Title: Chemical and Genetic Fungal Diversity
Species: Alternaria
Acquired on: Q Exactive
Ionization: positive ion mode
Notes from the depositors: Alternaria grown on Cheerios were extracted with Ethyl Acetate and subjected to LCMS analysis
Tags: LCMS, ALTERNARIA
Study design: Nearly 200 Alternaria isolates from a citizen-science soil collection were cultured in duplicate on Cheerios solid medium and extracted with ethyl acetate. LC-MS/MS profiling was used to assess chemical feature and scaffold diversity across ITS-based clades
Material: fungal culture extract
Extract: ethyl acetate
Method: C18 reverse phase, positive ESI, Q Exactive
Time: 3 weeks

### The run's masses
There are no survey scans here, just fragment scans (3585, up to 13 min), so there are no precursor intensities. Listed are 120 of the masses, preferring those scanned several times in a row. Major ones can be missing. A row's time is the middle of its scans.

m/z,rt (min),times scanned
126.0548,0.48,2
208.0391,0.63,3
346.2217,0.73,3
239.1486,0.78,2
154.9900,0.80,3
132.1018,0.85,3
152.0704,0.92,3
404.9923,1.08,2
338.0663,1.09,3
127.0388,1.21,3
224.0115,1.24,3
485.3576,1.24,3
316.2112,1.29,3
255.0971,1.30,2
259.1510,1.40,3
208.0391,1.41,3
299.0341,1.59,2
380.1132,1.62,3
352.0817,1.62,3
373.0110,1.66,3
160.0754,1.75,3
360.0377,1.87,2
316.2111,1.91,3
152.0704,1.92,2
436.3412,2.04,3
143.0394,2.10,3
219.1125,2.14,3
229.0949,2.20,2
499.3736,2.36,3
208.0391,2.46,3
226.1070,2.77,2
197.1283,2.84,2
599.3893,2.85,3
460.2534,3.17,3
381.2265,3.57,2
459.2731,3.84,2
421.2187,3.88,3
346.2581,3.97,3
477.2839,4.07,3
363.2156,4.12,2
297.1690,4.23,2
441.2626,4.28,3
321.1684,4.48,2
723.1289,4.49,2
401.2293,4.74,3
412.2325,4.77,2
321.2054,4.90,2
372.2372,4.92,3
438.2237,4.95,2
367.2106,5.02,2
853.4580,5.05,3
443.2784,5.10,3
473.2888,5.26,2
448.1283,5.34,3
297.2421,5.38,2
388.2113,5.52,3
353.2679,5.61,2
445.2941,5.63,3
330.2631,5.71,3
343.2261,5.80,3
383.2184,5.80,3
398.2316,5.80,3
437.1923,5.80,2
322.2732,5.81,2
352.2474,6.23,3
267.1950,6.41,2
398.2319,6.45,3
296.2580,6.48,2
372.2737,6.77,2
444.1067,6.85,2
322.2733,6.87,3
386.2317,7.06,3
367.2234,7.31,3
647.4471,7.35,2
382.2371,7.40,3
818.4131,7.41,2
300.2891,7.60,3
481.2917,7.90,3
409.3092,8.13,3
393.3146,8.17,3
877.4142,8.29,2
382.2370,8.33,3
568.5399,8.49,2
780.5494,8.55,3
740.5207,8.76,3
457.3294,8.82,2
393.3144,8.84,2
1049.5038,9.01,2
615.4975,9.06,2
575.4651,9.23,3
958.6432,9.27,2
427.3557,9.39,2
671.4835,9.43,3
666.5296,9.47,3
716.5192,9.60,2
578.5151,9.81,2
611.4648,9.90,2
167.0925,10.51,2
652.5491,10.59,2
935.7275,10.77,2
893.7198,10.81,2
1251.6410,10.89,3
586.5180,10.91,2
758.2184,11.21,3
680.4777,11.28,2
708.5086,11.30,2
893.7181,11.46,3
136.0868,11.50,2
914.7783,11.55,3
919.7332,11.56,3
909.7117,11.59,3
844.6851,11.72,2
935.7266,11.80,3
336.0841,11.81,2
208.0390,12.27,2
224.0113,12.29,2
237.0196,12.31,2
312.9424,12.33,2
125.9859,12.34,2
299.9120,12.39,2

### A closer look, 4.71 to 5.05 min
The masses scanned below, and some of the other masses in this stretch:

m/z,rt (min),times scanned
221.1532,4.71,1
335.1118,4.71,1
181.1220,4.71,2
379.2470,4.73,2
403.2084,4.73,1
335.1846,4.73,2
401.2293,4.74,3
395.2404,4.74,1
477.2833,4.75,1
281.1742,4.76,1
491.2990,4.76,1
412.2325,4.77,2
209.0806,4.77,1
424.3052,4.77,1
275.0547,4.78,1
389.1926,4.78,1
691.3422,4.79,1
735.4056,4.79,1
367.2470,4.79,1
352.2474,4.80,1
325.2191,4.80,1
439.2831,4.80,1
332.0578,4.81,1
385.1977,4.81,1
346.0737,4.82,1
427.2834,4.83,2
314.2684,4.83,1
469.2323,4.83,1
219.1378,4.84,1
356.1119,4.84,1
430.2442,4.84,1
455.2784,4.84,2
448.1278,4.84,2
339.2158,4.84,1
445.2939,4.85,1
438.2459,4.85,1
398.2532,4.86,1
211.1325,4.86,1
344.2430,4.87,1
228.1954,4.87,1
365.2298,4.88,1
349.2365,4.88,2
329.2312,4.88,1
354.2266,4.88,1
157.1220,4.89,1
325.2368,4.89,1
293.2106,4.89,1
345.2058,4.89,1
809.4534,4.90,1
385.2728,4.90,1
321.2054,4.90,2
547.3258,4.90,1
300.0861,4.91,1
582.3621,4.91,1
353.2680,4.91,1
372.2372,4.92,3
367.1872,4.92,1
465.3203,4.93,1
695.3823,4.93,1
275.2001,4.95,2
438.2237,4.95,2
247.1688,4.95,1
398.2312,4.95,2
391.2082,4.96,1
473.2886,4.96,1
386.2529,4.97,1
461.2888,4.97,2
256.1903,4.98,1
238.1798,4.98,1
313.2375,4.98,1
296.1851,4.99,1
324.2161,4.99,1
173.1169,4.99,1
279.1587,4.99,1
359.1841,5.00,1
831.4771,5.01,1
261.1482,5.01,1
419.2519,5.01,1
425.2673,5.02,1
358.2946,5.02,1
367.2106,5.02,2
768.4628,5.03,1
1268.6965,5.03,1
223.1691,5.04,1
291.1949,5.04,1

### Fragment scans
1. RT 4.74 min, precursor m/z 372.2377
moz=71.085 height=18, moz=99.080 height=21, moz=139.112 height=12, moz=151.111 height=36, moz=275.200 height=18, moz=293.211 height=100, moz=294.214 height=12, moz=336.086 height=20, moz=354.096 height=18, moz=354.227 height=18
Tentative composition C19H34NO6+. Another ion of the same compound would help confirm this.
Peaks:
- m/z 71.085 C5H11+
- m/z 99.080 C6H11O+
- m/z 139.112 C9H15O+
- m/z 151.111 C10H15O+
- m/z 275.200 C18H27O2+
- m/z 293.211 C18H29O3+
- m/z 354.227 C19H32NO5+

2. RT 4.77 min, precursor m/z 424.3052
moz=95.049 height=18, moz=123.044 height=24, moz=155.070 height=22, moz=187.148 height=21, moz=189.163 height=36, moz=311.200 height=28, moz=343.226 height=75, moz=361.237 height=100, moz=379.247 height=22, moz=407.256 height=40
C24H42NO5+; most likely C24H38O5 as [M+NH4]+. No structure assigned. Class: Prenol lipids.
Peaks:
- m/z 95.049 C6H7O+
- m/z 123.044 C7H7O2+
- m/z 155.070 C8H11O3+
- m/z 187.148 C14H19+
- m/z 189.163 C14H21+
- m/z 311.200 C21H27O2+
- m/z 343.226 C22H31O3+
- m/z 361.237 C22H33O4+
- m/z 379.247 C22H35O5+

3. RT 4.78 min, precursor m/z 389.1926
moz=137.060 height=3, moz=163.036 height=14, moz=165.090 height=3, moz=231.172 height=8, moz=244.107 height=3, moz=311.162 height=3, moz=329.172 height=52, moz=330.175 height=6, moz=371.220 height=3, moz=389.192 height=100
C20H30NaO6+; most likely C20H30O6 as [M+Na]+. No structure assigned.
Peaks:
- m/z 137.060 C8H9O2+
- m/z 163.036 C7H8NaO3+
- m/z 165.090 C10H13O2+
- m/z 231.172 C14H24NaO+
- m/z 311.162 C18H24NaO3+
- m/z 329.172 C18H26NaO4+
- m/z 389.192 C20H30NaO6+ precursor
Structure candidates for C20H30O6 [M+Na]+, most likely first:
- CC=CC(CC1C(=O)C=CC1(O)CCCCCCCC(=O)O)OC(C)=O 14%
- something else 86%

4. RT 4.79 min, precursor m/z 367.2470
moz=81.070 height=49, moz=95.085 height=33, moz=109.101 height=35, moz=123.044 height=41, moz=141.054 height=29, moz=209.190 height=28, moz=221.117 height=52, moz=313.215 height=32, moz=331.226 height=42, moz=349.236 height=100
Ion formula C21H35O5+; adduct and structure open. Class: Prenol lipids.
Peaks:
- m/z 81.070 C6H9+
- m/z 95.085 C7H11+
- m/z 109.101 C8H13+
- m/z 123.044 C7H7O2+
- m/z 141.054 C7H9O3+
- m/z 209.190 C14H25O+
- m/z 221.117 C13H17O3+
- m/z 313.215 C21H29O2+
- m/z 331.226 C21H31O3+
- m/z 349.236 C21H33O4+

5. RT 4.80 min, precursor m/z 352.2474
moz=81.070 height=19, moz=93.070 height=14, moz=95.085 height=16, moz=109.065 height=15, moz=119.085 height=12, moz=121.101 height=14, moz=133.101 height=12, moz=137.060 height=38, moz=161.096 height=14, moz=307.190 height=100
Ion formula C20H34NO4+; adduct and structure open.
Peaks:
- m/z 81.070 C6H9+
- m/z 93.070 C7H9+
- m/z 95.085 C7H11+
- m/z 109.065 C7H9O+
- m/z 119.085 C9H11+
- m/z 133.101 C10H13+
- m/z 137.060 C8H9O2+
- m/z 161.096 C11H13O+
- m/z 307.190 C18H27O4+

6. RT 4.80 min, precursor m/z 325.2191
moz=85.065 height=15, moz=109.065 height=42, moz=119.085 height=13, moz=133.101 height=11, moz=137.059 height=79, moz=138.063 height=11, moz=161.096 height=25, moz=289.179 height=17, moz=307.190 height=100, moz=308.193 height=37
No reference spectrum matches. No confident formula. Small ions: 133.101 C10H13+, 119.085 C9H11+, 109.065 C7H9O+, 85.065 C5H9O+.

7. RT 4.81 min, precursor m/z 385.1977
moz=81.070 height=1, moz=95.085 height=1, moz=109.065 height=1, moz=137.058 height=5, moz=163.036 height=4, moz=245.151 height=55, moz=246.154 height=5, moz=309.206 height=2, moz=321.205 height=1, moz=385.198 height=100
Ion formula C21H30NaO5+; adduct and structure open.
Peaks:
- m/z 163.036 C7H8NaO3+
- m/z 245.151 C14H22NaO2+
- m/z 309.206 C18H29O4+
- m/z 385.198 C21H30NaO5+ precursor
Structure candidates for C21H30O5 [M+Na]+, most likely first:
- Talarolutin A, CC1CC(=O)C2=C(O1)OC1(C)CCC3C(C)(C)C(O)CC(=O)C3(C)C1C2 6%
- CC1CC(=O)C2=C(O1)OC1(C)CCC3(O)C(C)(C)CCC(=O)C3(C)C1C2 4%
- something else 90%

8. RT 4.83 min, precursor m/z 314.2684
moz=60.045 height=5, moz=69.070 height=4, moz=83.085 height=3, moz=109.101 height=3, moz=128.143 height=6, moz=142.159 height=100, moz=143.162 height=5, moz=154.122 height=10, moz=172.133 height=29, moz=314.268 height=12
Ion formula C18H36NO3+; adduct and structure open.
Peaks:
- m/z 60.045 C2H6NO+
- m/z 69.070 C5H9+
- m/z 128.143 C8H18N+
- m/z 142.159 C9H20N+
- m/z 154.122 C9H16NO+
- m/z 172.133 C9H18NO2+
- m/z 314.268 C18H36NO3+ precursor

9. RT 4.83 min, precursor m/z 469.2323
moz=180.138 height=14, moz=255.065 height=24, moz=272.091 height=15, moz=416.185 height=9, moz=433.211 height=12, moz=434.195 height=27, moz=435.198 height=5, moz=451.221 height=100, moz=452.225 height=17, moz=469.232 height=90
Ion formula C26H33N2O6+; adduct and structure open.
Peaks:
- m/z 180.138 C11H18NO+
- m/z 255.065 C15H11O4+
- m/z 272.091 C15H14NO4+
- m/z 416.185 C26H26NO4+
- m/z 433.211 C26H29N2O4+
- m/z 434.195 C26H28NO5+
- m/z 451.221 C26H31N2O5+
- m/z 469.232 C26H33N2O6+ precursor

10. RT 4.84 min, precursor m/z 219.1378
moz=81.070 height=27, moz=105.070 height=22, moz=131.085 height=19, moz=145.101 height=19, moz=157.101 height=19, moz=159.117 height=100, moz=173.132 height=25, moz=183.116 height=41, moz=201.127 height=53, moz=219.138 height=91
Ion formula C14H19O2+; adduct and structure open.
Peaks:
- m/z 81.070 C6H9+
- m/z 105.070 C8H9+
- m/z 131.085 C10H11+
- m/z 145.101 C11H13+
- m/z 157.101 C12H13+
- m/z 159.117 C12H15+
- m/z 173.132 C13H17+
- m/z 183.116 C14H15+
- m/z 201.127 C14H17O+
- m/z 219.138 C14H19O2+ precursor

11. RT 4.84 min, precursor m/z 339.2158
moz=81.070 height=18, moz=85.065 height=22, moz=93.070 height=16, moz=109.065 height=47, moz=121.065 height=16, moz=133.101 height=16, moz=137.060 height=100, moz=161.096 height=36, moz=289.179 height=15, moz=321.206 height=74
Ion formula C19H31O5+; adduct and structure open.
Peaks:
- m/z 81.070 C6H9+
- m/z 85.065 C5H9O+
- m/z 93.070 C7H9+
- m/z 109.065 C7H9O+
- m/z 121.065 C8H9O+
- m/z 133.101 C10H13+
- m/z 137.060 C8H9O2+
- m/z 161.096 C11H13O+
- m/z 289.179 C18H25O3+
- m/z 321.206 C19H29O4+

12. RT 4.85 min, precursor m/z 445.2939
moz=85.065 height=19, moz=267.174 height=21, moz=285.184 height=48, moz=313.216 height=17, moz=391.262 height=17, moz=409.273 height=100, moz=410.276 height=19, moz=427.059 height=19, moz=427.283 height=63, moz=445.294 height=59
Ion formula C27H41O5+; adduct and structure open.
Peaks:
- m/z 85.065 C5H9O+
- m/z 267.174 C19H23O+
- m/z 285.184 C19H25O2+
- m/z 313.216 C21H29O2+
- m/z 391.262 C27H35O2+
- m/z 409.273 C27H37O3+
- m/z 427.283 C27H39O4+
- m/z 445.294 C27H41O5+ precursor

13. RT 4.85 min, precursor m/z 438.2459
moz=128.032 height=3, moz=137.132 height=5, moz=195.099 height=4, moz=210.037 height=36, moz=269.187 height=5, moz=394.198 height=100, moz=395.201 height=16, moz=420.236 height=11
Tentative composition C21H37NNaO7+. This scan alone may not settle the call.

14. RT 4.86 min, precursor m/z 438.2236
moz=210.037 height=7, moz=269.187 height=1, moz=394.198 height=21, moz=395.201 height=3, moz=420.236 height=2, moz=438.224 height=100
C24H33NNaO5+; most likely C24H33NO5 as [M+Na]+. No structure assigned.
Peaks:
- m/z 210.037 C7H9NNaO5+
- m/z 269.187 C17H26NaO+
- m/z 394.198 C22H29NNaO4+
- m/z 438.224 C24H33NNaO5+ precursor

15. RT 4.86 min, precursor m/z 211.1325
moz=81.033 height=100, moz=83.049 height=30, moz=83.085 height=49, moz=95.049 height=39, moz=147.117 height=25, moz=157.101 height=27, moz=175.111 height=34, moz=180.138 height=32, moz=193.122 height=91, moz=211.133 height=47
Ion formula C12H19O3+; adduct and structure open.
Peaks:
- m/z 81.033 C5H5O+
- m/z 83.049 C5H7O+
- m/z 83.085 C6H11+
- m/z 95.049 C6H7O+
- m/z 147.117 C11H15+
- m/z 157.101 C12H13+
- m/z 175.111 C12H15O+
- m/z 193.122 C12H17O2+
- m/z 211.133 C12H19O3+ precursor

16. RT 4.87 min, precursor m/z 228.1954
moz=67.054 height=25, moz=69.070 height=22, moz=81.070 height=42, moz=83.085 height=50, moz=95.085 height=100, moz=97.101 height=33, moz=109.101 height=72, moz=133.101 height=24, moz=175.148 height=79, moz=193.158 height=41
Ion formula C13H26NO2+; adduct and structure open. Class: Fatty Acyls.
Peaks:
- m/z 67.054 C5H7+
- m/z 69.070 C5H9+
- m/z 81.070 C6H9+
- m/z 83.085 C6H11+
- m/z 95.085 C7H11+
- m/z 97.101 C7H13+
- m/z 109.101 C8H13+
- m/z 133.101 C10H13+
- m/z 175.148 C13H19+
- m/z 193.158 C13H21O+

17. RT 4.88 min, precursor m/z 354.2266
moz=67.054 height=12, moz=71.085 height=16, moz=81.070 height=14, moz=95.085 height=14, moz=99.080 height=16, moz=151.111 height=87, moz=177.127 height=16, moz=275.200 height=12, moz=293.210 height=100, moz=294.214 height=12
Tentative composition C19H32NO5+.
Peaks:
- m/z 67.054 C5H7+
- m/z 71.085 C5H11+
- m/z 81.070 C6H9+
- m/z 95.085 C7H11+
- m/z 99.080 C6H11O+
- m/z 151.111 C10H15O+
- m/z 177.127 C12H17O+
- m/z 275.200 C18H27O2+
- m/z 293.210 C18H29O3+

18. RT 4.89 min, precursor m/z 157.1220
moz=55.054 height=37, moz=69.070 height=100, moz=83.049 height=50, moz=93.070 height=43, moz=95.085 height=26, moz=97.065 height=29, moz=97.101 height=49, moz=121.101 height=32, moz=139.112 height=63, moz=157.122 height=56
Ion formula C9H17O2+; adduct and structure open.
Peaks:
- m/z 55.054 C4H7+
- m/z 69.070 C5H9+
- m/z 83.049 C5H7O+
- m/z 93.070 C7H9+
- m/z 95.085 C7H11+
- m/z 97.065 C6H9O+
- m/z 97.101 C7H13+
- m/z 139.112 C9H15O+
- m/z 157.122 C9H17O2+ precursor

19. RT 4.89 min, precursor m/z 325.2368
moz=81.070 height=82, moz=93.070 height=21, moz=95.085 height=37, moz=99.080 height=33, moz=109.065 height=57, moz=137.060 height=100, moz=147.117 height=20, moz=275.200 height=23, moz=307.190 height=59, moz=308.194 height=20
Ion formula C19H33O4+; adduct and structure open.
Peaks:
- m/z 81.070 C6H9+
- m/z 93.070 C7H9+
- m/z 95.085 C7H11+
- m/z 99.080 C6H11O+
- m/z 109.065 C7H9O+
- m/z 137.060 C8H9O2+
- m/z 147.117 C11H15+
- m/z 275.200 C18H27O2+

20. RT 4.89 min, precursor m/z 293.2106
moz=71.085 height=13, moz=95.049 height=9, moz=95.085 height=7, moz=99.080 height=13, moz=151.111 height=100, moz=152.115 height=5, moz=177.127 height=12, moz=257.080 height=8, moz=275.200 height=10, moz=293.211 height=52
Ion formula C18H29O3+; adduct and structure open.
Peaks:
- m/z 71.085 C5H11+
- m/z 95.049 C6H7O+
- m/z 95.085 C7H11+
- m/z 99.080 C6H11O+
- m/z 151.111 C10H15O+
- m/z 177.127 C12H17O+
- m/z 275.200 C18H27O2+
- m/z 293.211 C18H29O3+ precursor

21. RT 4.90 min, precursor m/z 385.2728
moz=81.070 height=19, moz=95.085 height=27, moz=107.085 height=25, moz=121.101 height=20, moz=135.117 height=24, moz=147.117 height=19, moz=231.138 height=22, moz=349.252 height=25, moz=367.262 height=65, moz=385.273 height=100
Ion formula C25H37O3+; adduct and structure open.
Peaks:
- m/z 81.070 C6H9+
- m/z 95.085 C7H11+
- m/z 107.085 C8H11+
- m/z 135.117 C10H15+
- m/z 147.117 C11H15+
- m/z 231.138 C15H19O2+
- m/z 349.252 C25H33O+
- m/z 367.262 C25H35O2+
- m/z 385.273 C25H37O3+ precursor

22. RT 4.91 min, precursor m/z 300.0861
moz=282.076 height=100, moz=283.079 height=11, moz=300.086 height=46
Ion formula C16H14NO5+; adduct and structure open.
Peaks:
- m/z 282.076 C16H12NO4+
- m/z 300.086 C16H14NO5+ precursor

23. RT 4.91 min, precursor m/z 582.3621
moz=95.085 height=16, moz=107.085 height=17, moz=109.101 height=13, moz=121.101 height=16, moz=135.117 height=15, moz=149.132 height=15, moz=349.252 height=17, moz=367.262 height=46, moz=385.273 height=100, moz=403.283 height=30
C31H52NO9+; most likely C31H48O9 as [M+NH4]+. No structure assigned.
Peaks:
- m/z 95.085 C7H11+
- m/z 107.085 C8H11+
- m/z 109.101 C8H13+
- m/z 135.117 C10H15+
- m/z 149.132 C11H17+
- m/z 385.273 C25H37O3+
- m/z 403.283 C25H39O4+

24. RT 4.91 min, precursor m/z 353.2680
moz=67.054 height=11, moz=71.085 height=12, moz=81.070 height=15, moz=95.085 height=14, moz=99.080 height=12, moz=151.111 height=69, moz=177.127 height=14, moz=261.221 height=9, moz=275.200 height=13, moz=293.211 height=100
Ion formula C21H37O4+; adduct and structure open.
Peaks:
- m/z 67.054 C5H7+
- m/z 71.085 C5H11+
- m/z 81.070 C6H9+
- m/z 95.085 C7H11+
- m/z 99.080 C6H11O+
- m/z 151.111 C10H15O+
- m/z 177.127 C12H17O+
- m/z 261.221 C18H29O+
- m/z 275.200 C18H27O2+
- m/z 293.211 C18H29O3+

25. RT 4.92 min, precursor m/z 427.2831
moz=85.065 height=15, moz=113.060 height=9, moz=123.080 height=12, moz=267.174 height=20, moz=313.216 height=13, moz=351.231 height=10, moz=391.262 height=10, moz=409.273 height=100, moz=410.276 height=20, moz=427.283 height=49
Ion formula C27H39O4+; adduct and structure open.
Peaks:
- m/z 85.065 C5H9O+
- m/z 113.060 C6H9O2+
- m/z 123.080 C8H11O+
- m/z 267.174 C19H23O+
- m/z 313.216 C21H29O2+
- m/z 351.231 C24H31O2+
- m/z 391.262 C27H35O2+
- m/z 409.273 C27H37O3+
- m/z 427.283 C27H39O4+ precursor

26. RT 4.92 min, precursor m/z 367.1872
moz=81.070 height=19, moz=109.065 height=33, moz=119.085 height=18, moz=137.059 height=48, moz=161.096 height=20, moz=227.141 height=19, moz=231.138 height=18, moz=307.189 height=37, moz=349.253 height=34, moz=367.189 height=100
C21H28NaO4+; most likely C21H28O4 as [M+Na]+. No structure assigned.
Peaks:
- m/z 81.070 C6H9+
- m/z 109.065 C7H9O+
- m/z 119.085 C9H11+
- m/z 137.059 C8H9O2+
- m/z 161.096 C11H13O+
- m/z 227.141 C14H20NaO+
- m/z 231.138 C15H19O2+
- m/z 307.189 C18H27O4+
- m/z 367.189 C21H28NaO4+ precursor

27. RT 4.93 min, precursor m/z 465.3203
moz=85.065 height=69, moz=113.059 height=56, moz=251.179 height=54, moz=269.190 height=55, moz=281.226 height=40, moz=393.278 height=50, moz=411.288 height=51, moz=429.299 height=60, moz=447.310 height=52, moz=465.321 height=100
Ion formula C27H45O6+; adduct and structure open.
Peaks:
- m/z 85.065 C5H9O+
- m/z 113.059 C6H9O2+
- m/z 251.179 C19H23+
- m/z 393.278 C27H37O2+
- m/z 411.288 C27H39O3+
- m/z 429.299 C27H41O4+
- m/z 447.310 C27H43O5+
- m/z 465.321 C27H45O6+ precursor

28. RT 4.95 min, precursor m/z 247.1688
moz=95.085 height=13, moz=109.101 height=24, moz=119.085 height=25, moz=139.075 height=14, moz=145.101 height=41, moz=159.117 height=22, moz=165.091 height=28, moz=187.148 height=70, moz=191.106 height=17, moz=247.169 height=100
Ion formula C16H23O2+; adduct and structure open.
Peaks:
- m/z 95.085 C7H11+
- m/z 109.101 C8H13+
- m/z 119.085 C9H11+
- m/z 139.075 C8H11O2+
- m/z 145.101 C11H13+
- m/z 159.117 C12H15+
- m/z 165.091 C10H13O2+
- m/z 187.148 C14H19+
- m/z 191.106 C12H15O2+
- m/z 247.169 C16H23O2+ precursor

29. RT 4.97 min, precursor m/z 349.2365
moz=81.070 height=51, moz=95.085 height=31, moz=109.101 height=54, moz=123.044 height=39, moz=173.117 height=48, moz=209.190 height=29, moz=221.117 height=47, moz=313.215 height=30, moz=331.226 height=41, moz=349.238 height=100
Ion formula C21H33O4+; adduct and structure open.
Peaks:
- m/z 81.070 C6H9+
- m/z 95.085 C7H11+
- m/z 109.101 C8H13+
- m/z 123.044 C7H7O2+
- m/z 173.117 C9H17O3+
- m/z 209.190 C14H25O+
- m/z 221.117 C13H17O3+
- m/z 313.215 C21H29O2+
- m/z 331.226 C21H31O3+
- m/z 349.238 C21H33O4+ precursor

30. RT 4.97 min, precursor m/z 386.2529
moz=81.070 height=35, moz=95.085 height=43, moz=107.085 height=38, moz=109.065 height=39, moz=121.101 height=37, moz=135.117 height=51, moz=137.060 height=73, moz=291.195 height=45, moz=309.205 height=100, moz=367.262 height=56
C20H36NO6+; most likely C20H32O6 as [M+NH4]+. No structure assigned.
Peaks:
- m/z 81.070 C6H9+
- m/z 95.085 C7H11+
- m/z 107.085 C8H11+
- m/z 109.065 C7H9O+
- m/z 135.117 C10H15+
- m/z 137.060 C8H9O2+
- m/z 291.195 C18H27O3+
- m/z 309.205 C18H29O4+

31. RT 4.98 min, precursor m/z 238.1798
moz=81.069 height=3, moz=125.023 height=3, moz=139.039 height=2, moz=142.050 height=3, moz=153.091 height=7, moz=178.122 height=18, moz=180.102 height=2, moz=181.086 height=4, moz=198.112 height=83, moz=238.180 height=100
Ion formula C14H24NO2+; adduct and structure open. This scan alone may not settle the call.

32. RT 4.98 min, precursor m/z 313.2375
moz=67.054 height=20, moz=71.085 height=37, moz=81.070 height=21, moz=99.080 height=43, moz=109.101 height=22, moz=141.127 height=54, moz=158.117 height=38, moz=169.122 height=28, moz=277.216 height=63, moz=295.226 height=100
Ion formula C18H33O4+; adduct and structure open.
Peaks:
- m/z 67.054 C5H7+
- m/z 71.085 C5H11+
- m/z 81.070 C6H9+
- m/z 99.080 C6H11O+
- m/z 109.101 C8H13+
- m/z 141.127 C9H17O+
- m/z 169.122 C10H17O2+
- m/z 277.216 C18H29O2+
- m/z 295.226 C18H31O3+

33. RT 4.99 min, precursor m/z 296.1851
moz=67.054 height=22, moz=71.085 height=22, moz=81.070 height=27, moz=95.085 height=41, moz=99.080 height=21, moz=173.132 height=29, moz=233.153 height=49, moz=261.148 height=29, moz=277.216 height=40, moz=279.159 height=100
Ion formula C16H26NO4+; adduct and structure open.
Peaks:
- m/z 67.054 C5H7+
- m/z 71.085 C5H11+
- m/z 81.070 C6H9+
- m/z 95.085 C7H11+
- m/z 99.080 C6H11O+
- m/z 173.132 C13H17+
- m/z 233.153 C15H21O2+
- m/z 261.148 C16H21O3+
- m/z 279.159 C16H23O4+

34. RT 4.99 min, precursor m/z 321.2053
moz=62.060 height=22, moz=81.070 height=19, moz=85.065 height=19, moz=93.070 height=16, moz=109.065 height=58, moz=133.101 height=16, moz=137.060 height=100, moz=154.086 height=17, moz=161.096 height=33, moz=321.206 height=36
Ion formula C19H29O4+; adduct and structure open.
Peaks:
- m/z 81.070 C6H9+
- m/z 85.065 C5H9O+
- m/z 93.070 C7H9+
- m/z 109.065 C7H9O+
- m/z 133.101 C10H13+
- m/z 137.060 C8H9O2+
- m/z 161.096 C11H13O+
- m/z 321.206 C19H29O4+ precursor

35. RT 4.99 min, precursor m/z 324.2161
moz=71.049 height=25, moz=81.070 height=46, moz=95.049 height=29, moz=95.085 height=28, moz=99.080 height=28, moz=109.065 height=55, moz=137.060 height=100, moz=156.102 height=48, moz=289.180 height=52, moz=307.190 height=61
Ion formula C18H30NO4+; adduct and structure open.
Peaks:
- m/z 71.049 C4H7O+
- m/z 81.070 C6H9+
- m/z 95.049 C6H7O+
- m/z 95.085 C7H11+
- m/z 99.080 C6H11O+
- m/z 109.065 C7H9O+
- m/z 137.060 C8H9O2+
- m/z 156.102 C8H14NO2+
- m/z 289.180 C18H25O3+
- m/z 307.190 C18H27O4+

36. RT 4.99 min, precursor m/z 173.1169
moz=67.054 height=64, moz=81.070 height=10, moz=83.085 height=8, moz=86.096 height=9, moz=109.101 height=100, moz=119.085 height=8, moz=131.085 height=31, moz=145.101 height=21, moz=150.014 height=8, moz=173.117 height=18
C9H17O3+; most likely C9H16O3 as [M+H]+. No structure assigned.
Peaks:
- m/z 67.054 C5H7+
- m/z 81.070 C6H9+
- m/z 83.085 C6H11+
- m/z 109.101 C8H13+
- m/z 119.085 C9H11+
- m/z 173.117 C9H17O3+ precursor

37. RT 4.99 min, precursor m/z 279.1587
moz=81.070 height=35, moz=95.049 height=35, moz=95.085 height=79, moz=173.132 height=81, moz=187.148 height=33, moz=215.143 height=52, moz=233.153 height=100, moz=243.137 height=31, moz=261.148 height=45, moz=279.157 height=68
Ion formula C16H23O4+; adduct and structure open.
Peaks:
- m/z 81.070 C6H9+
- m/z 95.049 C6H7O+
- m/z 95.085 C7H11+
- m/z 173.132 C13H17+
- m/z 187.148 C14H19+
- m/z 215.143 C15H19O+
- m/z 233.153 C15H21O2+
- m/z 243.137 C16H19O2+
- m/z 261.148 C16H21O3+
- m/z 279.157 C16H23O4+ precursor

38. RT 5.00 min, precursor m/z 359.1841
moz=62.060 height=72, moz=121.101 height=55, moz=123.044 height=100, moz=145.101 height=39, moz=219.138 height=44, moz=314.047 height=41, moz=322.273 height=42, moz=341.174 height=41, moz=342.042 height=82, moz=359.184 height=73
Ion formula C21H27O5+; adduct and structure open.
Peaks:
- m/z 123.044 C7H7O2+
- m/z 145.101 C11H13+
- m/z 219.138 C14H19O2+
- m/z 341.174 C21H25O4+
- m/z 359.184 C21H27O5+ precursor

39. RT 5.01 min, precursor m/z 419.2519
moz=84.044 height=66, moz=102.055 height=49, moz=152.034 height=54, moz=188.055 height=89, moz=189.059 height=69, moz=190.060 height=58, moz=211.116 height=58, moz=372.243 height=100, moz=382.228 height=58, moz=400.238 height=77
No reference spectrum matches. No confident formula. Small ions: 102.055 C4H8NO2+, 84.044 C4H6NO+. Possible markers: 84.044 (glutamate or glutamine fragment).

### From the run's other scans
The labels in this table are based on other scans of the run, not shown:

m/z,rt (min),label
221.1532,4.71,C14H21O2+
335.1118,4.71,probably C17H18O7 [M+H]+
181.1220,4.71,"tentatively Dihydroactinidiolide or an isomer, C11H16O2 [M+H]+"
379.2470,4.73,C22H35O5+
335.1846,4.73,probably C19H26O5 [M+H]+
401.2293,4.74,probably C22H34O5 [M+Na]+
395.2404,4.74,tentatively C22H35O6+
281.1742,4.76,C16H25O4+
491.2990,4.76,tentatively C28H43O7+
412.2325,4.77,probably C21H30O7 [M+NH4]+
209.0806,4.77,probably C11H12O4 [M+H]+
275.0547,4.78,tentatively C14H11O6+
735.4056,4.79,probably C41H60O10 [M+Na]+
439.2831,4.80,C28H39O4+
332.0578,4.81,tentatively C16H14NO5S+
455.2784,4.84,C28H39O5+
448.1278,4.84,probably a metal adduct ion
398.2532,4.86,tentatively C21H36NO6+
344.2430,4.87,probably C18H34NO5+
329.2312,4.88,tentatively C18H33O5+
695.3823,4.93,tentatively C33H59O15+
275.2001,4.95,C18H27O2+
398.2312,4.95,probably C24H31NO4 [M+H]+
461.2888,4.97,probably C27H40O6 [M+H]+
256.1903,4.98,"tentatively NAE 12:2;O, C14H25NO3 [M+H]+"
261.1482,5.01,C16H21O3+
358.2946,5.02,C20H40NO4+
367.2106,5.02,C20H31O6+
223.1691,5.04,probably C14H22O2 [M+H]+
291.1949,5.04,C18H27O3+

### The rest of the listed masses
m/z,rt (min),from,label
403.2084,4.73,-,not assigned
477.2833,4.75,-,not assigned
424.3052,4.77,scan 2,probably C24H38O5 [M+NH4]+
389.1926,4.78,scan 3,probably C20H30O6 [M+Na]+
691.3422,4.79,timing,probably [2M+Na]+ of the molecule that gives 335.1846 (C19H26O5)
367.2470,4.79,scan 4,C21H35O5+
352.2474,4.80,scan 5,C20H34NO4+
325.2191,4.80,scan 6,not assigned
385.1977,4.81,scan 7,C21H30NaO5+
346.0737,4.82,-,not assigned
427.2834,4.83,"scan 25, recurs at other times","C27H39O4+ (perhaps background, or a peak's tail)"
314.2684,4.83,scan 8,C18H36NO3+
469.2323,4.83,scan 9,C26H33N2O6+
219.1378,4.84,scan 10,C14H19O2+
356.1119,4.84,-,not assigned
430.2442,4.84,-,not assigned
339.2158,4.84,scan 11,C19H31O5+
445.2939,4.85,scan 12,C27H41O5+
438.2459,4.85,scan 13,tentatively C21H37NNaO7+
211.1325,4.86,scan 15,C12H19O3+
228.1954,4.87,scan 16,C13H26NO2+
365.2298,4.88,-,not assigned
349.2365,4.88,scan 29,C21H33O4+
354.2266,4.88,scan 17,tentatively C19H32NO5+
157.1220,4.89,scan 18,C9H17O2+
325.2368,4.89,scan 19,C19H33O4+
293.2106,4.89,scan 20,C18H29O3+
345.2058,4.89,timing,probably [M+H]+ of the molecule that gives 367.1872 (C21H28O4)
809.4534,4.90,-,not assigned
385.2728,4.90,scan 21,C25H37O3+
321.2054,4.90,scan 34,C19H29O4+
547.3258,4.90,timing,probably [M+H-H2O]+ of the molecule that gives 582.3621 (C31H48O9)
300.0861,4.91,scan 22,C16H14NO5+
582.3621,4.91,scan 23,probably C31H48O9 [M+NH4]+
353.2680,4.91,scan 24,C21H37O4+
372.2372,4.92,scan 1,tentatively C19H34NO6+
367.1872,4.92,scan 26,probably C21H28O4 [M+Na]+
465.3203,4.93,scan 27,C27H45O6+
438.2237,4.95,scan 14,probably C24H33NO5 [M+Na]+
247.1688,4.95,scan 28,C16H23O2+
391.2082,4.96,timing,probably [M+Na]+ of the molecule that gives 386.2529 (C20H32O6)
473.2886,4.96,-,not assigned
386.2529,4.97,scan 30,probably C20H32O6 [M+NH4]+
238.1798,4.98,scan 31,probably C14H24NO2+
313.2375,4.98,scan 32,C18H33O4+
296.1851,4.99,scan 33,C16H26NO4+
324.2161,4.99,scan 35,C18H30NO4+
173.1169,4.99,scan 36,probably C9H16O3 [M+H]+
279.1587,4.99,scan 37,C16H23O4+
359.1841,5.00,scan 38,C21H27O5+
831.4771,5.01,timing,probably [2M+H]+ of the molecule that gives 438.2237 (C24H33NO5)
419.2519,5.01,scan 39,not assigned
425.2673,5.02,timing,probably [M+H-2H2O]+ of the molecule that gives 461.2888 (C27H40O6)
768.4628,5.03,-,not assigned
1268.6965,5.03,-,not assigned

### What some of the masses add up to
- At 4.73 min, 2 masses probably come from one molecule, C19H26O5: 335.1846 [M+H]+ and 691.3422 [2M+Na]+.
- At 4.91 min, 2 masses probably come from one molecule, C31H48O9: 582.3621 [M+NH4]+ and 547.3258 [M+H-H2O]+.
- At 4.92 min, 2 masses probably come from one molecule, C21H28O4: 367.1872 [M+Na]+ and 345.2058 [M+H]+.
- At 4.95 min, 2 masses probably come from one molecule, C24H33NO5: 438.2237 [M+Na]+ and 831.4771 [2M+H]+.
- At 4.97 min, 2 masses probably come from one molecule, C20H32O6: 386.2529 [M+NH4]+ and 391.2082 [M+Na]+.
- At 4.97 min, 2 masses probably come from one molecule, C27H40O6: 461.2888 [M+H]+ and 425.2673 [M+H-2H2O]+.